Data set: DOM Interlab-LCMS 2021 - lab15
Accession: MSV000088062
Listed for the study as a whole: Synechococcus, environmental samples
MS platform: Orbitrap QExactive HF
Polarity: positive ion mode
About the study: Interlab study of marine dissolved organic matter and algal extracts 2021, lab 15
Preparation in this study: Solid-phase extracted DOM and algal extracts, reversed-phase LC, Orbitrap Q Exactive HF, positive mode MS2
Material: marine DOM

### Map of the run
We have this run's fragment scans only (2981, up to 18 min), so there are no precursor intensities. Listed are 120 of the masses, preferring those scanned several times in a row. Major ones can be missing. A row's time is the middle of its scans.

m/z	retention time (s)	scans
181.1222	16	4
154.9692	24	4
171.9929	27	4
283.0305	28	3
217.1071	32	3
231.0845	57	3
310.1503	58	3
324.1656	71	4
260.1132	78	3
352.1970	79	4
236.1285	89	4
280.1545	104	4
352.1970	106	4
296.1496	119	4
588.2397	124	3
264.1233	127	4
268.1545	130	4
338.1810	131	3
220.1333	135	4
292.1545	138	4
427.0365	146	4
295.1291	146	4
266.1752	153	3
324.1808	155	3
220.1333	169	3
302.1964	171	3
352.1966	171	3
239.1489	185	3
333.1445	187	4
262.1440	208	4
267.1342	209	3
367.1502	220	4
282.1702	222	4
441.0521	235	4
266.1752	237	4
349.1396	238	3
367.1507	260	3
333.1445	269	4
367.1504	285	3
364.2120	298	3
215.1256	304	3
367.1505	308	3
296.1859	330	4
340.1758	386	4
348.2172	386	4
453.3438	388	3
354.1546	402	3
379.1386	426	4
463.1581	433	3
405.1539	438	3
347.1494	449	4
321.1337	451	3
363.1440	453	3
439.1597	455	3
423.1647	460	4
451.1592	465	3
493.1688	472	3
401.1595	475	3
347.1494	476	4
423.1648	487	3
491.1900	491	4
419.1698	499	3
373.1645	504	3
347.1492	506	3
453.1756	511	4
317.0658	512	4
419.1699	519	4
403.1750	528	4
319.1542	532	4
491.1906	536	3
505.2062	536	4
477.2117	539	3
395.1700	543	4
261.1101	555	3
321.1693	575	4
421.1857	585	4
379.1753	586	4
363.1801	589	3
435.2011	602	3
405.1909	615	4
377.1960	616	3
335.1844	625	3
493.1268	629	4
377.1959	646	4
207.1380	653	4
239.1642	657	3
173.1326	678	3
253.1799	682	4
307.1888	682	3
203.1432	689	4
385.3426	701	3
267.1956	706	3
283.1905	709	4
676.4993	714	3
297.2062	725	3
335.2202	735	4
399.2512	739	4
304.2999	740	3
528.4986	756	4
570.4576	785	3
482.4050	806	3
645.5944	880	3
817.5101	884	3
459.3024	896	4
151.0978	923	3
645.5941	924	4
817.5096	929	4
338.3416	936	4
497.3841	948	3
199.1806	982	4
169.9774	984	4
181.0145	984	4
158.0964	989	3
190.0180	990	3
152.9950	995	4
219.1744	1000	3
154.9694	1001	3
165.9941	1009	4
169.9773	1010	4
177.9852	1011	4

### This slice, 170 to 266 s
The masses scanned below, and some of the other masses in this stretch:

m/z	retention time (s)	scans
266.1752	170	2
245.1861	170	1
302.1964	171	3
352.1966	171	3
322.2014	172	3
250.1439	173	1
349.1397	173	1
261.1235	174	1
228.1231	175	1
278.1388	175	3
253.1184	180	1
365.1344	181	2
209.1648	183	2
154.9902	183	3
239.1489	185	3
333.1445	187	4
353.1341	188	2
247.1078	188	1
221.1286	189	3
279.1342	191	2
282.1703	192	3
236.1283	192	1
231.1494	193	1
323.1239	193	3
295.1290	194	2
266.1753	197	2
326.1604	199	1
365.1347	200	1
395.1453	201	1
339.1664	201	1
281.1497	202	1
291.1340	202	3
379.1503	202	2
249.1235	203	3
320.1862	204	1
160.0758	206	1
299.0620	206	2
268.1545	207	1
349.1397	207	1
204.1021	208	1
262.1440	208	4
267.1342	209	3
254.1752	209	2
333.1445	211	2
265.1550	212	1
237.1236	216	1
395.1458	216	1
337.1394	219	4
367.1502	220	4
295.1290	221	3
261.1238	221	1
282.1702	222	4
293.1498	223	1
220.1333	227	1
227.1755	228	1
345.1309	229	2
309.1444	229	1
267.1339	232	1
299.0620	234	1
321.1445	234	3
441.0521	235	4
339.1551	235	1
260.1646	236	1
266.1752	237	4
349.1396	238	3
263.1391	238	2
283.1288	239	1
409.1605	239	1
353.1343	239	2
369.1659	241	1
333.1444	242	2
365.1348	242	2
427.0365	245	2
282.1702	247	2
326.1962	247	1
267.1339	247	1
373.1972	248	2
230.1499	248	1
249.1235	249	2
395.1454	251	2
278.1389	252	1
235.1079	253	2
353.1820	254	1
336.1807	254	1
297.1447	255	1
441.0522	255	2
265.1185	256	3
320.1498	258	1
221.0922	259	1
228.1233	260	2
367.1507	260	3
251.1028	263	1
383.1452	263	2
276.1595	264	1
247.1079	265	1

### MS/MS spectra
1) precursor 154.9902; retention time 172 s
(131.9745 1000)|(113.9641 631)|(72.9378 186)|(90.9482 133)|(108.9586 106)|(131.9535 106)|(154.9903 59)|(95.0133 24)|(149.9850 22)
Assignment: Likely inorganic or metal-containing ion. (p = 0.80)

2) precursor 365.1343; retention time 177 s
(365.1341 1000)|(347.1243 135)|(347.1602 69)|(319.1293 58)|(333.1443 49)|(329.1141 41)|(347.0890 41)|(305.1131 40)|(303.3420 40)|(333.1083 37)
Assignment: Tentative composition C17H21N2O7+. (p = 0.88)

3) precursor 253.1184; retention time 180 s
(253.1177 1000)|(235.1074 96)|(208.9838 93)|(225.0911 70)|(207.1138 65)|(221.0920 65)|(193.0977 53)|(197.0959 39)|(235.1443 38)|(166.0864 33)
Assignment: Precursor loses CH4O to 221.0920, CH2O2 to 207.1138, C2H4O2 to 193.0977.

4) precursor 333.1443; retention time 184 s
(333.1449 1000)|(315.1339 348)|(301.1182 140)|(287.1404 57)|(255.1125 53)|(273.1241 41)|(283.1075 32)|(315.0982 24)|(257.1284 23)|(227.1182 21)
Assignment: Ion formula C17H21N2O5+; adduct and structure open. (p = 1.00)

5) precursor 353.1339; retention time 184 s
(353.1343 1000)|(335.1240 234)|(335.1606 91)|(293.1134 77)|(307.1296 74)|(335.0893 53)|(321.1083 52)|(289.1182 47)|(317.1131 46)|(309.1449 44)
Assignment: Tentative composition C16H21N2O7+. A better scan would help confirm this. (p = 0.86)

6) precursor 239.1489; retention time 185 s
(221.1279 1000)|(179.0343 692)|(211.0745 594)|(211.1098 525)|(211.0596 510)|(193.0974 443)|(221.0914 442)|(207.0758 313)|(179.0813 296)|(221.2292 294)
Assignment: Unassigned.

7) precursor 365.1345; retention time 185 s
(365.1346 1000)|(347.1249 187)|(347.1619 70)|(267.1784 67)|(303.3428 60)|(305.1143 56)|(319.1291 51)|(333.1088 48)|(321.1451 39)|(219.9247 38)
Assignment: Ion formula C17H21N2O7+; adduct and structure open. (p = 0.92)

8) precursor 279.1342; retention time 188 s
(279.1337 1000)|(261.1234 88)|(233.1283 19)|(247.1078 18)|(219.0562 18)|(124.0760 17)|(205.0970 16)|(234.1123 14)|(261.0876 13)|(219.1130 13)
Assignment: Tentative composition C14H19N2O4+. (p = 0.90)

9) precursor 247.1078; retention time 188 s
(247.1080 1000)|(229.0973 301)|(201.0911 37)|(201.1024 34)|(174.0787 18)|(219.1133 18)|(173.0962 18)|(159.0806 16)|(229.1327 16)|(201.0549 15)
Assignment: Ion formula C13H15N2O3+; adduct and structure open. (p = 1.00)

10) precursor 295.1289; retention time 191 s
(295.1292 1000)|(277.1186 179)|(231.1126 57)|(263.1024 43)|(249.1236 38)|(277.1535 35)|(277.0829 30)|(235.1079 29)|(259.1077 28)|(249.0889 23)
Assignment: Ion formula C14H19N2O5+; adduct and structure open. (p = 1.00)

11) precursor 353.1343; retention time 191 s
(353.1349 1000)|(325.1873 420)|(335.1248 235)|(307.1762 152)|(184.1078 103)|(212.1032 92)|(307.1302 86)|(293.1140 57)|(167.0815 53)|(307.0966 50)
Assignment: Tentative composition C16H21N2O7+. A better scan would help confirm this.

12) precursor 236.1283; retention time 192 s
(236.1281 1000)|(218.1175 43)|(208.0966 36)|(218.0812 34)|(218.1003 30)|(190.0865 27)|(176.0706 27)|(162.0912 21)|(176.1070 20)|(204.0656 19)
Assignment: Ion formula C13H18NO3+; adduct and structure open. (p = 0.97)

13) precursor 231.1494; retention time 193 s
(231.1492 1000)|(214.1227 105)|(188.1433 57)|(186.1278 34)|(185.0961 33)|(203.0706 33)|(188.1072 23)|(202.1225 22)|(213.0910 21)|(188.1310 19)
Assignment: Tentative composition C14H19N2O+. (p = 0.84)

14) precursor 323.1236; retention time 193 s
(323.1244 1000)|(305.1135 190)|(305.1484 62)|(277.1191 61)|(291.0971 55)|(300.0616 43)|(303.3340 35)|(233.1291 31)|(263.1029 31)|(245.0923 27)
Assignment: Ion formula C15H19N2O6+; adduct and structure open. (p = 1.00)

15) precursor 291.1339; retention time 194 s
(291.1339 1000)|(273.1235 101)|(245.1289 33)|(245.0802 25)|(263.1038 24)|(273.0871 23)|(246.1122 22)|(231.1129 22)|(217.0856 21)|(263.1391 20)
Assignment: Ion formula C15H19N2O4+; adduct and structure open. (p = 0.90)

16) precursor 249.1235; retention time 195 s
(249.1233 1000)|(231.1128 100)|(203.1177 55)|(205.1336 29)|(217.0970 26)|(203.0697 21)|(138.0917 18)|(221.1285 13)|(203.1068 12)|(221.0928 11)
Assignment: Ion formula C13H17N2O3+; adduct and structure open. (p = 1.00)

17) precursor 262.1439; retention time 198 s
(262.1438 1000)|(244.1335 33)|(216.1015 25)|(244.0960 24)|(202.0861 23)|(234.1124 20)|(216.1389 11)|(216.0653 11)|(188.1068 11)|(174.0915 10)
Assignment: Ion formula C15H20NO3+; adduct and structure open. (p = 0.99)

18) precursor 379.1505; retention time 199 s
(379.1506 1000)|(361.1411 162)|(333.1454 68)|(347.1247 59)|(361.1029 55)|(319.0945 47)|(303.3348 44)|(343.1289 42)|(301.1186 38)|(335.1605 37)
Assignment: Tentative composition C18H23N2O7+. (p = 0.53)

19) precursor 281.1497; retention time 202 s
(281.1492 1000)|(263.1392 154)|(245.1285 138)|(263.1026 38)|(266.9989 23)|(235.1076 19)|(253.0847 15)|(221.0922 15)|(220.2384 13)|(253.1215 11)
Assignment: Ion formula C14H21N2O4+; adduct and structure open. (p = 0.91)

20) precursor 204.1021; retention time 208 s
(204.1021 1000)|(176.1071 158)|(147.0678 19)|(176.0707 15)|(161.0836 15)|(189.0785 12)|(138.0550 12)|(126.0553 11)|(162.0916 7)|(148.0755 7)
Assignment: Ion formula C12H14NO2+; adduct and structure open. (p = 1.00)

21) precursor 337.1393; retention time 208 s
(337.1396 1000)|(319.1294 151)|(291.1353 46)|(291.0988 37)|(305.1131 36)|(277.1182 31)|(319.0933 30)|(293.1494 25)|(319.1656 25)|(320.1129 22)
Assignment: Tentative composition C16H21N2O6+. (p = 0.85)

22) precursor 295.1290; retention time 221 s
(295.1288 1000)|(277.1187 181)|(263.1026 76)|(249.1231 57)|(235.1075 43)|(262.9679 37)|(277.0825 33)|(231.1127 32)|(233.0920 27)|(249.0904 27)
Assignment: Ion formula C14H19N2O5+; adduct and structure open. (p = 0.95)

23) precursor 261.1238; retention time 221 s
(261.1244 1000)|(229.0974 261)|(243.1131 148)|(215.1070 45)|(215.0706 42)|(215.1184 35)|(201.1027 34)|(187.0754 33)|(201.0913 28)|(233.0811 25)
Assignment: Ion formula C14H17N2O3+; adduct and structure open. (p = 0.99)

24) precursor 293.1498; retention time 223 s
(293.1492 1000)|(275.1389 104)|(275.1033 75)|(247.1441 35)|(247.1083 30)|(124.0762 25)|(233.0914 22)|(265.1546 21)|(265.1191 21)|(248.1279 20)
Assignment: Ion formula C15H21N2O4+; adduct and structure open. (p = 0.98)

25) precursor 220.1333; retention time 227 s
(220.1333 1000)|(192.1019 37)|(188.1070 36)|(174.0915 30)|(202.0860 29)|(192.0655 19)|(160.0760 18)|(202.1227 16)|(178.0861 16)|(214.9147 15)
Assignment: Ion formula C13H18NO2+; adduct and structure open. (p = 0.95)

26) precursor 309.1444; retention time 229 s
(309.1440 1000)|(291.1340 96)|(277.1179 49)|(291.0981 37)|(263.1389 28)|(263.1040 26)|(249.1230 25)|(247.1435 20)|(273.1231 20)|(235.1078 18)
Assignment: Ion formula C15H21N2O5+; adduct and structure open. (p = 0.99)

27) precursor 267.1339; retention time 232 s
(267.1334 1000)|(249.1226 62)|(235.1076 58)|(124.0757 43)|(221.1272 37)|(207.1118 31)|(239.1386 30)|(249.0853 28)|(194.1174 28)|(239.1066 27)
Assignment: Ion formula C13H19N2O4+; adduct and structure open. This ion alone may not settle the call.

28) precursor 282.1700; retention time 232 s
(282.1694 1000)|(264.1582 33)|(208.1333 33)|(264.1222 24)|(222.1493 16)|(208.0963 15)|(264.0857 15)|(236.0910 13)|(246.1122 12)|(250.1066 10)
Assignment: Tentative composition C15H24NO4+. A better scan would help confirm this.

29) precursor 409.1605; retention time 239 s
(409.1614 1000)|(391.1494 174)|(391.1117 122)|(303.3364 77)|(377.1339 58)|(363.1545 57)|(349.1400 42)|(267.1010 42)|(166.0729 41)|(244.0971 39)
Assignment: Precursor loses C2H4O2 to 349.1400. Small ions: 166.0729 C6H8N5O+.

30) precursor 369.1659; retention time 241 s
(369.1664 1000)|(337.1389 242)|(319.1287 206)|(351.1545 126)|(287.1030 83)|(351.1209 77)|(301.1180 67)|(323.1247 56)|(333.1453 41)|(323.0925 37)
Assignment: Likely formula C17H24N2O7 ([M+H]+, ion C17H25N2O7+).

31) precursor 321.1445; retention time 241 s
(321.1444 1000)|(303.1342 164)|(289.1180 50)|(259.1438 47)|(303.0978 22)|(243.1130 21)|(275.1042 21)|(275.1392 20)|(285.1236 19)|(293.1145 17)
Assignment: Ion formula C16H21N2O5+; adduct and structure open. (p = 1.00)

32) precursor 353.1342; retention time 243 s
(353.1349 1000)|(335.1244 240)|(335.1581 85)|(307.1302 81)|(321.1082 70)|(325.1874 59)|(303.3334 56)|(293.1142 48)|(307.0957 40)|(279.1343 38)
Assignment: Ion formula C16H21N2O7+; adduct and structure open. (p = 0.91)

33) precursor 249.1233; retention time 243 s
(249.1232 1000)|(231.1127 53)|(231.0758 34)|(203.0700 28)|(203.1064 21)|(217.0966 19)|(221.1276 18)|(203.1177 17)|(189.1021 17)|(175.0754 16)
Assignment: Ion formula C13H17N2O3+; adduct and structure open. (p = 0.99)

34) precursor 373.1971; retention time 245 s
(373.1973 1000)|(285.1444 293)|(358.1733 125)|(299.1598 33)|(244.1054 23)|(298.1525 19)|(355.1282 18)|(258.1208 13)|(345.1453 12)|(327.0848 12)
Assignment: Likely formula C17H28N2O7 ([M+H]+, ion C17H29N2O7+). (p = 0.90) Likely class: Carboxylic acids and derivatives.

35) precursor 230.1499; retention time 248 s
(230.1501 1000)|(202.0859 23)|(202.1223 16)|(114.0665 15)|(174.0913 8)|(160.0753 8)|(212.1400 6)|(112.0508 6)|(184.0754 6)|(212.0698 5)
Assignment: Precursor loses H2O to 212.1400. Small ions: 114.0665 C4H8N3O+, 112.0508 C4H6N3O+.

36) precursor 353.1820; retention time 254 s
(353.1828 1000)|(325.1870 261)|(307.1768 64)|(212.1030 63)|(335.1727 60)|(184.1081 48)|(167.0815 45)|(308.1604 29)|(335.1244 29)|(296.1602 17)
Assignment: Ion formula C16H25N4O5+; adduct and structure open. (p = 1.00)

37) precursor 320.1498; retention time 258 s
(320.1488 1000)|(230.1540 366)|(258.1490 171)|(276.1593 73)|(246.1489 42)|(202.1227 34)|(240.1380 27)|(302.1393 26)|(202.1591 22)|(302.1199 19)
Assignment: Likely formula C17H21NO5 ([M+H]+, ion C17H22NO5+). (p = 0.86)

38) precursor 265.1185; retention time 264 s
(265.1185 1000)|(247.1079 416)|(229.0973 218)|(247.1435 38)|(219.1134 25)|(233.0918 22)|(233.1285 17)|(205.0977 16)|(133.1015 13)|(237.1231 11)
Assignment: Ion formula C13H17N2O4+; adduct and structure open. (p = 1.00)

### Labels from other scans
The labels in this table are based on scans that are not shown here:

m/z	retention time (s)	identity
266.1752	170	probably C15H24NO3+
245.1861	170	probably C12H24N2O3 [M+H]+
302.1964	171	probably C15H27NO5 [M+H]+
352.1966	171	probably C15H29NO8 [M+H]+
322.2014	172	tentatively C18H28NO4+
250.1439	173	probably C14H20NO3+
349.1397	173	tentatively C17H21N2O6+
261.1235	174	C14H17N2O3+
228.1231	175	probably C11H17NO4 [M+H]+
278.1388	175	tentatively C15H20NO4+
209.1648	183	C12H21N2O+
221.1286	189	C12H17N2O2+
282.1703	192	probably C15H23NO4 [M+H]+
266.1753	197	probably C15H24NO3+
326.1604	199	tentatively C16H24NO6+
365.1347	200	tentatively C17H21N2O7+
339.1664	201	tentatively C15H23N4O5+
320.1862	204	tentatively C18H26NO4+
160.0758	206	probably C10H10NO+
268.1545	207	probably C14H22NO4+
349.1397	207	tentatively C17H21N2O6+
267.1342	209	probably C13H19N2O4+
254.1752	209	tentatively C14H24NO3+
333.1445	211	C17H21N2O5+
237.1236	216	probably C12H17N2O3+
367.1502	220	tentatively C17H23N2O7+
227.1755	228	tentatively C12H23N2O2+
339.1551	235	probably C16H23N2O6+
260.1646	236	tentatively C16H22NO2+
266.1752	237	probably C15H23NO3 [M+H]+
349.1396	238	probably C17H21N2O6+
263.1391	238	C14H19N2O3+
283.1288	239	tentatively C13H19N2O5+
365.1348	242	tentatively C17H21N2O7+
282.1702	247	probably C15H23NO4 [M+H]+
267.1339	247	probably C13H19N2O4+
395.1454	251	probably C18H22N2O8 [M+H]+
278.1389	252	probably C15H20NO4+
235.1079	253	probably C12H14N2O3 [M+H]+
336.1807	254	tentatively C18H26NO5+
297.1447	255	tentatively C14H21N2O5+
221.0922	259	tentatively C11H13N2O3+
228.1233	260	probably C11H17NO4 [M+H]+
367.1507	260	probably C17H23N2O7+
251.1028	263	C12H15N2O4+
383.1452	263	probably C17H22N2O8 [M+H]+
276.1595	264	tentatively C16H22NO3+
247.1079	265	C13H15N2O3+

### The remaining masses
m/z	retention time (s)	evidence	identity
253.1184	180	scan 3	no label
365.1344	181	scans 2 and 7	tentatively C17H21N2O7+
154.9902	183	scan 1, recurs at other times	probably an inorganic or metal-containing ion (perhaps background, or a peak's tail)
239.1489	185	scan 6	no label
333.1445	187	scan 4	C17H21N2O5+
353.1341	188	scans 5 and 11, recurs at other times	tentatively C16H21N2O7+ (perhaps background, or a peak's tail)
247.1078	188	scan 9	C13H15N2O3+
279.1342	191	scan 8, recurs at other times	tentatively C14H19N2O4+ (perhaps background, or a peak's tail)
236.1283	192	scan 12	C13H18NO3+
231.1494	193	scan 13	tentatively C14H19N2O+
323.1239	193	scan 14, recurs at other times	C15H19N2O6+ (perhaps background, or a peak's tail)
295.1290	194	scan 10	C14H19N2O5+
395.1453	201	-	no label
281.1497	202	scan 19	C14H21N2O4+
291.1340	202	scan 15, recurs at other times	C15H19N2O4+ (perhaps background, or a peak's tail)
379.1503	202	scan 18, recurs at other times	tentatively C18H23N2O7+ (perhaps background, or a peak's tail)
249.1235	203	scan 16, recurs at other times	C13H17N2O3+ (perhaps background, or a peak's tail)
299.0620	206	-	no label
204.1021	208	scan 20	C12H14NO2+
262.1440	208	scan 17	C15H20NO3+
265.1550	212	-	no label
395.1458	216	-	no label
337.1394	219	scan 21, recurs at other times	tentatively C16H21N2O6+ (perhaps background, or a peak's tail)
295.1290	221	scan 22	C14H19N2O5+
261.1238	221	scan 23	C14H17N2O3+
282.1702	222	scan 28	tentatively C15H24NO4+
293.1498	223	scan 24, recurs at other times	C15H21N2O4+ (perhaps background, or a peak's tail)
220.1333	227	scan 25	C13H18NO2+
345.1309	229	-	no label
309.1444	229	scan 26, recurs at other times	C15H21N2O5+ (perhaps background, or a peak's tail)
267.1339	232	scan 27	probably C13H19N2O4+
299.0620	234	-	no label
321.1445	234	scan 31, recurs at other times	C16H21N2O5+ (perhaps background, or a peak's tail)
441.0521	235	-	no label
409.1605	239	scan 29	no label
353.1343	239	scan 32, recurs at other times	C16H21N2O7+ (perhaps background, or a peak's tail)
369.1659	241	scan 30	probably C17H24N2O7 [M+H]+
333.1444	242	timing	probably [M+H-2H2O]+ of the molecule that gives 369.1659 (C17H24N2O7)
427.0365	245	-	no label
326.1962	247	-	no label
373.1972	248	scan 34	probably C17H28N2O7 [M+H]+
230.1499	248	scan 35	no label
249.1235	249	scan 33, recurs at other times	C13H17N2O3+ (perhaps background, or a peak's tail)
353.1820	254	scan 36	C16H25N4O5+
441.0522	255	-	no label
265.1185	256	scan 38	C13H17N2O4+
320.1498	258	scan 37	probably C17H21NO5 [M+H]+

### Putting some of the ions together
- At 241 s, 2 masses probably come from one molecule, C17H24N2O7: 369.1659 [M+H]+ and 333.1444 [M+H-2H2O]+.